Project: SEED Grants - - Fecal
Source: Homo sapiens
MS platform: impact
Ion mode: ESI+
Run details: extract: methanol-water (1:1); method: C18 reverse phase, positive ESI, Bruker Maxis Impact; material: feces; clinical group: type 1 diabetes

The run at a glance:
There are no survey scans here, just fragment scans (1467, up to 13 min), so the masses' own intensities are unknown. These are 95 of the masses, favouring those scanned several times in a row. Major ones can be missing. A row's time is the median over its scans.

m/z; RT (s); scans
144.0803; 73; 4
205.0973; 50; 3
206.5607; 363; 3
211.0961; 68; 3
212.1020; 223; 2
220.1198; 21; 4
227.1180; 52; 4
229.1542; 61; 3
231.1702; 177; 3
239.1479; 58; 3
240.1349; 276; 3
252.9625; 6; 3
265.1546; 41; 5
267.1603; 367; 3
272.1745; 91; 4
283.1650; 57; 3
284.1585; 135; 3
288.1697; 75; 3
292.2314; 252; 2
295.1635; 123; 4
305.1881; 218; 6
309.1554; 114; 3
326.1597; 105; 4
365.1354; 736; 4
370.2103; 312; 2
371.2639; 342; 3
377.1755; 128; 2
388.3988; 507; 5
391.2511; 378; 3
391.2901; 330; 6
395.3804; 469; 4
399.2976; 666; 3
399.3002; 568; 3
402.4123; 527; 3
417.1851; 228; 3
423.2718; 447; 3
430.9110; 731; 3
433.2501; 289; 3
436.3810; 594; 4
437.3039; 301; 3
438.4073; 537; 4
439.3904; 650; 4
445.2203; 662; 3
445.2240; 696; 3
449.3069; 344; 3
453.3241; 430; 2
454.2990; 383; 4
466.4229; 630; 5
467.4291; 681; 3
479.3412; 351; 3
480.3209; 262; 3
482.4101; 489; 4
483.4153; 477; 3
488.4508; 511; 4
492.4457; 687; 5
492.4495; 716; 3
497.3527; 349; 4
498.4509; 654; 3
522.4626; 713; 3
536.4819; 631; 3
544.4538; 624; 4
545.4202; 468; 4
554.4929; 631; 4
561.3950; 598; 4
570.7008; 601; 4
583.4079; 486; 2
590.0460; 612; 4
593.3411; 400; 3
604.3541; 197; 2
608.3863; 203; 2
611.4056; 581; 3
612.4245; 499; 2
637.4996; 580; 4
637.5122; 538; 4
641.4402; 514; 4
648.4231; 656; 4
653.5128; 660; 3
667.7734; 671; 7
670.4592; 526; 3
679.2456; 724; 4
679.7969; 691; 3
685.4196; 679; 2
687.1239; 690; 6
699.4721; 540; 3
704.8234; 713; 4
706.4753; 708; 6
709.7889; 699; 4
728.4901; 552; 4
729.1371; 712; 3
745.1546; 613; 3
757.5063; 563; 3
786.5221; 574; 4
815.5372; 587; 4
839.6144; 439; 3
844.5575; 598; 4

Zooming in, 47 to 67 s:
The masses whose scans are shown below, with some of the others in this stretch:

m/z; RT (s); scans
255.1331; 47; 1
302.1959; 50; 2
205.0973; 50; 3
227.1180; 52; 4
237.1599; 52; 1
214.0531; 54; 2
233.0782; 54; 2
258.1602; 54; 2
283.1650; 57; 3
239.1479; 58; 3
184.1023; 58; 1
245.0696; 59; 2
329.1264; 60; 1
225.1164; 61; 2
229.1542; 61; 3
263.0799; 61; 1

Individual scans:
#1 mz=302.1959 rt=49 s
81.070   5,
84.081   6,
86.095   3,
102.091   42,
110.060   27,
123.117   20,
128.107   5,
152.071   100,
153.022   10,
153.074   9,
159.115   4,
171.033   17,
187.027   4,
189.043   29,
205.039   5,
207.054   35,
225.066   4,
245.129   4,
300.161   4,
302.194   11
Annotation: Ion C15H28NO5+, likely [M+H]+ of C15H27NO5; structure open. This scan alone may not settle the call.
Assigned peaks: 81.070 C6H9+; 84.081 C5H10N+; 102.091 C5H12NO+; 110.060 C6H8NO+; 123.117 C9H15+; 128.107 C7H14NO+; 152.071 C8H10NO2+; 302.194 precursor
Chance of each structure for C15H27NO5 [M+H]+: CCON1C(C)(C)CC(OC(=O)CCC(=O)O)CC1(C)C: 0.11; CC1(C)CC(OC(=O)CCC(=O)O)CC(C)(C)N1CCO: 0.08; CC(O)N1C(C)(C)CC(OC(=O)CCC(=O)O)CC1(C)C: 0.03; not listed: 0.78

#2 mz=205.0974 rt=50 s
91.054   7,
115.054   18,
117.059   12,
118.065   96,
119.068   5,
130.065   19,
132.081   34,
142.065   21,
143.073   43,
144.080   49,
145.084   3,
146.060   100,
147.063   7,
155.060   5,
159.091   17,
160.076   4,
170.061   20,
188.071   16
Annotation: C11H12N2O2, seen as [M+H]+. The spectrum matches Tryptophan, NC(Cc1c[nH]c2ccccc12)C(=O)O (MSI level 2). Class: Organoheterocyclic compounds > Indoles and derivatives.
Assigned peaks: 91.054 C7H7+; 115.054 C9H7+ (loss of C2H6N2O2); 118.065 C8H8N+ (loss of C3H5NO2); 130.065 C9H8N+ indolylmethyl (quinolinium); 132.081 C9H10N+ (loss of C2H3NO2); 142.065 C10H8N+ (loss of CH5NO2); 144.080 C10H10N+ (loss of CH3NO2); 146.060 C9H8NO+ (loss of C2H5NO); 159.091 C10H11N2+ tryptophan immonium; 170.061 C11H8NO+ (loss of H2O + NH3); 188.071 C11H10NO2+ (loss of NH3)

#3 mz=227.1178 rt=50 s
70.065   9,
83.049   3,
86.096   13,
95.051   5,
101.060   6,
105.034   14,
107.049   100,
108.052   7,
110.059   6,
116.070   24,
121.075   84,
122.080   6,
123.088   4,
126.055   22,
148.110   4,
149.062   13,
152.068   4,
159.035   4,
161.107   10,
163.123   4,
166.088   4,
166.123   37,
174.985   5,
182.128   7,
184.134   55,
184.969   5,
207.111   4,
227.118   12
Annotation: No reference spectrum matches. Formula: undetermined. Small ions: 86.096 C5H12N+, 70.065 C4H8N+.

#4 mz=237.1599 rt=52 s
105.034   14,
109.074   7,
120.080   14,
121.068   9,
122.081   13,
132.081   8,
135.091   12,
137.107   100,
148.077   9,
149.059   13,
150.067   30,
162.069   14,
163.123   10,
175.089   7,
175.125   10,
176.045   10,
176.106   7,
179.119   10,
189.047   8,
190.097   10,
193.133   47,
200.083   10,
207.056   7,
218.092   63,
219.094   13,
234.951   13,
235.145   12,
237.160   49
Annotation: Best ion formula, uncertain: C13H21N2O2+. The call may need more than this one scan.
Assigned peaks: 105.034 C7H5O+; 120.080 C8H10N+; 132.081 C9H10N+; 135.091 C8H11N2+; 137.107 C8H13N2+; 148.077 C9H10NO+ (loss of C4H11NO); 149.059 C9H9O2+ (loss of C4H12N2); 163.123 C10H15N2+ (loss of C3H6O2); 175.125 C11H15N2+ (loss of C2H6O2); 176.106 C11H14NO+ (loss of C2H7NO); 179.119 C10H15N2O+ (loss of C3H6O); 193.133 C11H17N2O+ (loss of C2H4O); 237.160 precursor

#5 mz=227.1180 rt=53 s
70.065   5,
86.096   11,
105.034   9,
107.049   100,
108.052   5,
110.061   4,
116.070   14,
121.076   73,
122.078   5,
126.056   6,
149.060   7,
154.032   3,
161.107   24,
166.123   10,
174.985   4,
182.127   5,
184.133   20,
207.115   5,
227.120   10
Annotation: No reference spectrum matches. Tentative formulas, best first: C14H15N2O+ 0.57. The first would be C14H14N2O as [M+H]+. Assuming C14H15N2O+: fragment formulas: 161.107 C10H13N2+, 121.076 C7H9N2+, 107.049 C7H7O+, 105.034 C7H5O+, 70.065 C4H8N+.

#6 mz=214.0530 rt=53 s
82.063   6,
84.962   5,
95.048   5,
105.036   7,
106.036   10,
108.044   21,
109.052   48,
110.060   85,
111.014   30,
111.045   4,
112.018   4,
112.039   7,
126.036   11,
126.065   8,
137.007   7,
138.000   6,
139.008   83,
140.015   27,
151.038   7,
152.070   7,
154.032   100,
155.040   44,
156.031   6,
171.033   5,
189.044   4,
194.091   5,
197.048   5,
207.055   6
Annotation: Ion formula C9H12NO3S+; adduct and structure open.
Assigned peaks: 95.048 C6H7O+; 105.036 C4H9OS+; 108.044 C6H6NO+; 110.060 C6H8NO+; 111.045 C6H7O2+; 112.039 C5H6NO2+; 126.036 C6H8NS+ (loss of C3H4O3); 137.007 C7H5OS+ (loss of C2H7NO2); 138.000 C6H4NOS+ (loss of C3H8O2); 140.015 C6H6NOS+ (loss of C3H6O2); 151.038 C8H7O3+ (loss of CH5NS); 152.070 C8H10NO2+ (loss of CH2OS); 154.032 C7H8NOS+ (loss of C2H4O2)

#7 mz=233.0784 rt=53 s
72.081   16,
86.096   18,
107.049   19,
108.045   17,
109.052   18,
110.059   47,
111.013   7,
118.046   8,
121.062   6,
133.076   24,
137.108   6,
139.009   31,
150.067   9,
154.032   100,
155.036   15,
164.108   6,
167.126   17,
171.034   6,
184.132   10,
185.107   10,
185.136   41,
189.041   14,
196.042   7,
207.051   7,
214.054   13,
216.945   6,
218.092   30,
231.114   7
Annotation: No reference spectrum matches. Formula: undetermined. Small ions: 86.096 C5H12N+, 72.081 C4H10N+.

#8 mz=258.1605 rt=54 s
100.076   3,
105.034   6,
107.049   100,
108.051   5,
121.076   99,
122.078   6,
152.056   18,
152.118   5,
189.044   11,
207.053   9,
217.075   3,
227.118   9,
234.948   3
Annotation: Ion C15H20N3O+, likely [M+H]+ of C15H19N3O; structure open.
Assigned peaks: 105.034 C7H5O+; 107.049 C7H7O+; 121.076 C7H9N2+; 152.118 C8H14N3+; 227.118 C14H15N2O+ (loss of CH5N)
Chance of each structure for C15H19N3O [M+H]+: 4-[[2-(methylamino)ethyl-pyridin-2-ylamino]methyl]phenol, CNCCN(Cc1ccc(O)cc1)c1ccccn1 (in silico): 0.21; not listed: 0.79

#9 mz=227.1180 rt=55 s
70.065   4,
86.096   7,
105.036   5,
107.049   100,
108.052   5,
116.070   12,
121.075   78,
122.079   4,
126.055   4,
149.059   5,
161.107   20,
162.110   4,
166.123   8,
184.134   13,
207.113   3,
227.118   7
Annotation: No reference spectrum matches. Tentative formulas, best first: C14H15N2O+ 0.47. Small ions: 86.096 C5H12N+.

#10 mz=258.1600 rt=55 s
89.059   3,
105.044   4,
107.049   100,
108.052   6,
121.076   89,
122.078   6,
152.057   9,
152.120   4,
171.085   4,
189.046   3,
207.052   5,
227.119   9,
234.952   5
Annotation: Ion C15H20N3O+, likely [M+H]+ of C15H19N3O; structure open.
Assigned peaks: 105.044 C6H5N2+; 107.049 C7H7O+; 121.076 C7H9N2+; 227.119 C14H15N2O+ (loss of CH5N)
Chance of each structure for C15H19N3O [M+H]+: 4-[[2-(methylamino)ethyl-pyridin-2-ylamino]methyl]phenol, CNCCN(Cc1ccc(O)cc1)c1ccccn1 (in silico): 0.21; not listed: 0.79

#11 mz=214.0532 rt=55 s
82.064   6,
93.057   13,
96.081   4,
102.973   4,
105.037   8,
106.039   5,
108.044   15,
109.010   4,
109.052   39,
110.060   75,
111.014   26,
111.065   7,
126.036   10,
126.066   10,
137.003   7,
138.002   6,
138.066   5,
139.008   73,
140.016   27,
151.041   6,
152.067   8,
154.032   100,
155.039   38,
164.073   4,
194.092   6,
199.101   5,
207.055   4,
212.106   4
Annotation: Ion C9H12NO3S+, likely [M+H]+ of C9H11NO3S; structure open.
Assigned peaks: 82.064 C5H8N+; 96.081 C6H10N+; 105.037 C4H9OS+; 108.044 C6H6NO+; 109.010 C6H5S+; 110.060 C6H8NO+; 126.036 C6H8NS+ (loss of C3H4O3); 138.002 C6H4NOS+ (loss of C3H8O2); 140.016 C6H6NOS+ (loss of C3H6O2); 154.032 C7H8NOS+ (loss of C2H4O2)

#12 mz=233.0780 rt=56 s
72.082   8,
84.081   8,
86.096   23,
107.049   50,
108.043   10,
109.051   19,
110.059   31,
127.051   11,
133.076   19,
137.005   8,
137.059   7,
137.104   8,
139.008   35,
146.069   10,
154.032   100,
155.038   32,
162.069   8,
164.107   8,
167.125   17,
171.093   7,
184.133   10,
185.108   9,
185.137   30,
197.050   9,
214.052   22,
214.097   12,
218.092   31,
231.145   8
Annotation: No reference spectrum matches. Formula: undetermined. Small ions: 86.096 C5H12N+, 84.081 C5H10N+, 72.082 C4H10N+.

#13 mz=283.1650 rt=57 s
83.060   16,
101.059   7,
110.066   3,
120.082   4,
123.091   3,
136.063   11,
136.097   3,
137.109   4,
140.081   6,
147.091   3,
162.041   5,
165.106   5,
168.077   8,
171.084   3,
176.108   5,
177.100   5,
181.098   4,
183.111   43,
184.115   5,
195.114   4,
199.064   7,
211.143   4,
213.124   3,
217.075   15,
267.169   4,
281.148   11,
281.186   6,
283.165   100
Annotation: Best ion formula, uncertain: C14H23N2O4+. Another ion of the same compound would help confirm this.
Assigned peaks: 83.060 C4H7N2+; 101.059 C5H9O2+; 120.082 C8H10N+; 123.091 C7H11N2+; 136.097 C5H14NO3+; 137.109 C8H13N2+; 147.091 C9H11N2+; 176.108 C11H14NO+; 181.098 C9H13N2O2+; 183.111 C9H15N2O2+; 195.114 C10H15N2O2+ (loss of C4H8O2); 211.143 C11H19N2O2+ (loss of C3H4O2); 213.124 C10H17N2O3+ (loss of C4H6O); 283.165 precursor

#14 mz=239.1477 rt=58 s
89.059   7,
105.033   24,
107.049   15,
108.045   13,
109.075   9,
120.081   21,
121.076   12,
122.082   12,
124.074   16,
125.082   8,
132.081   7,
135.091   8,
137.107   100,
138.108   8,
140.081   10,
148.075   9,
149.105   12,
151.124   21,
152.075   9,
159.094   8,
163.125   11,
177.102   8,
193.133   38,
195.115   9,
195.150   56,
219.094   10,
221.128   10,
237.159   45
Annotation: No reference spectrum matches. Formula: undetermined. Small ions: 89.059 C4H9O2+.

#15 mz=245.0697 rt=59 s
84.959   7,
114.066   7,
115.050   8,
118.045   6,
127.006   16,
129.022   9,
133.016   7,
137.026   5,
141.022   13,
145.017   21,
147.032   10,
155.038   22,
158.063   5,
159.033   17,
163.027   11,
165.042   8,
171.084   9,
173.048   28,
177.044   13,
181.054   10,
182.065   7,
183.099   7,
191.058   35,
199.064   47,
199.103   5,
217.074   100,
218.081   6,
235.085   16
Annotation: Likely metal adduct ion. This scan alone may not settle the call.

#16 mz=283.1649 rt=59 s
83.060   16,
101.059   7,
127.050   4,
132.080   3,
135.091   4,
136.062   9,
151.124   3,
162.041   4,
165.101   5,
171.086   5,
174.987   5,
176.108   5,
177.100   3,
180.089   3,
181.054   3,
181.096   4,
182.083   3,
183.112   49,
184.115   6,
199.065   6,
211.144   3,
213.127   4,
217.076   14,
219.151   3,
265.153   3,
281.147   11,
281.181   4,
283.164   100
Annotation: Best ion formula, uncertain: C14H23N2O4+. Another ion of the same compound would help confirm this.
Assigned peaks: 83.060 C4H7N2+; 101.059 C5H9O2+; 127.050 C5H7N2O2+; 132.080 C9H10N+; 135.091 C8H11N2+; 136.062 C4H10NO4+; 151.124 C9H15N2+; 165.101 C9H13N2O+; 176.108 C11H14NO+; 177.100 C10H13N2O+; 181.096 C9H13N2O2+; 183.112 C9H15N2O2+; 211.144 C11H19N2O2+ (loss of C3H4O2); 219.151 C13H19N2O+ (loss of CH2O2 + H2O); 265.153 C14H21N2O3+ (loss of H2O); 283.164 precursor

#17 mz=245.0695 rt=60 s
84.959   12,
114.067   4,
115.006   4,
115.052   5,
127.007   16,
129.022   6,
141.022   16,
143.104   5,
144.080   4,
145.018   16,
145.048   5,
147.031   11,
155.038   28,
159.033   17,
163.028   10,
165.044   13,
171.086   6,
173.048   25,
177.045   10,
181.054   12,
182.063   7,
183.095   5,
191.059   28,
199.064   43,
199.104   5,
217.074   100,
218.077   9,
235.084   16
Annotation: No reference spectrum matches. Tentative formulas, best first: C8H13N4O3S+ 0.41; C10H14ClN2O3+ 0.14. Precursor loses CO to 217.074, CH2O2 to 199.064, CH2O2 + H2O to 181.054.

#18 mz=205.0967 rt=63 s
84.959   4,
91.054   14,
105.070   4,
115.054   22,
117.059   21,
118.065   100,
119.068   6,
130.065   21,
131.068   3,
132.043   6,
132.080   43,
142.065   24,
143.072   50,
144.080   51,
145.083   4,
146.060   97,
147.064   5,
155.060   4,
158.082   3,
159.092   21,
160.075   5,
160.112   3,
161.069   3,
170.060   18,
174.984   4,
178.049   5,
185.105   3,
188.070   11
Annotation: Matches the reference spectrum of Tryptophan. Formula C11H12N2O2, ion [M+H]+, structure NC(Cc1c[nH]c2ccccc12)C(=O)O. Stereochemistry is not determined. (Organoheterocyclic compounds / Indoles and derivatives).
Assigned peaks: 91.054 C7H7+; 115.054 C9H7+ (loss of C2H6N2O2); 118.065 C8H8N+ (loss of C3H5NO2); 130.065 C9H8N+ indolylmethyl (quinolinium); 132.080 C9H10N+ (loss of C2H3NO2); 142.065 C10H8N+ (loss of CH5NO2); 144.080 C10H10N+ (loss of CH3NO2); 146.060 C9H8NO+ (loss of C2H5NO); 159.092 C10H11N2+ tryptophan immonium; 170.060 C11H8NO+ (loss of H2O + NH3); 188.070 C11H10NO2+ (loss of NH3)

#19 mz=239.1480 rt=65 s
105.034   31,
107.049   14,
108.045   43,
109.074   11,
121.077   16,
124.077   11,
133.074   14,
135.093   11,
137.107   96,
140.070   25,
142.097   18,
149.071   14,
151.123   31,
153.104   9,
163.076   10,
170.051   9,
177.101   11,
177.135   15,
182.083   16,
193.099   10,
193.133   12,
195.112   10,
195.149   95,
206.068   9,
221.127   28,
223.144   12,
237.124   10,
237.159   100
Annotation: Best ion formula, uncertain: C10H23O6+. The call may need more than this one scan. Much of the strong signal is not assigned to this ion.

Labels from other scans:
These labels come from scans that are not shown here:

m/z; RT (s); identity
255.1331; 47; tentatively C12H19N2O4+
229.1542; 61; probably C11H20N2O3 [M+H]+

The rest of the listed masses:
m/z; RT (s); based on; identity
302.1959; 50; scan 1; probably C15H27NO5 [M+H]+
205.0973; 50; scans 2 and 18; putatively Tryptophan, C11H12N2O2 [M+H]+
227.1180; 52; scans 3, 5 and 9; unknown
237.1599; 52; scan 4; tentatively C13H21N2O2+
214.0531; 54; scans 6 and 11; probably C9H11NO3S [M+H]+
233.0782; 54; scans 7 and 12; unknown
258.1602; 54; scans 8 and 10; probably C15H19N3O [M+H]+
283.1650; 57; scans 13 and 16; tentatively C14H23N2O4+
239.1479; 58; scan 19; tentatively C10H23O6+ (the spectrum may be mixed)
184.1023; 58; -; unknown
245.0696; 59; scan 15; probably a metal adduct ion
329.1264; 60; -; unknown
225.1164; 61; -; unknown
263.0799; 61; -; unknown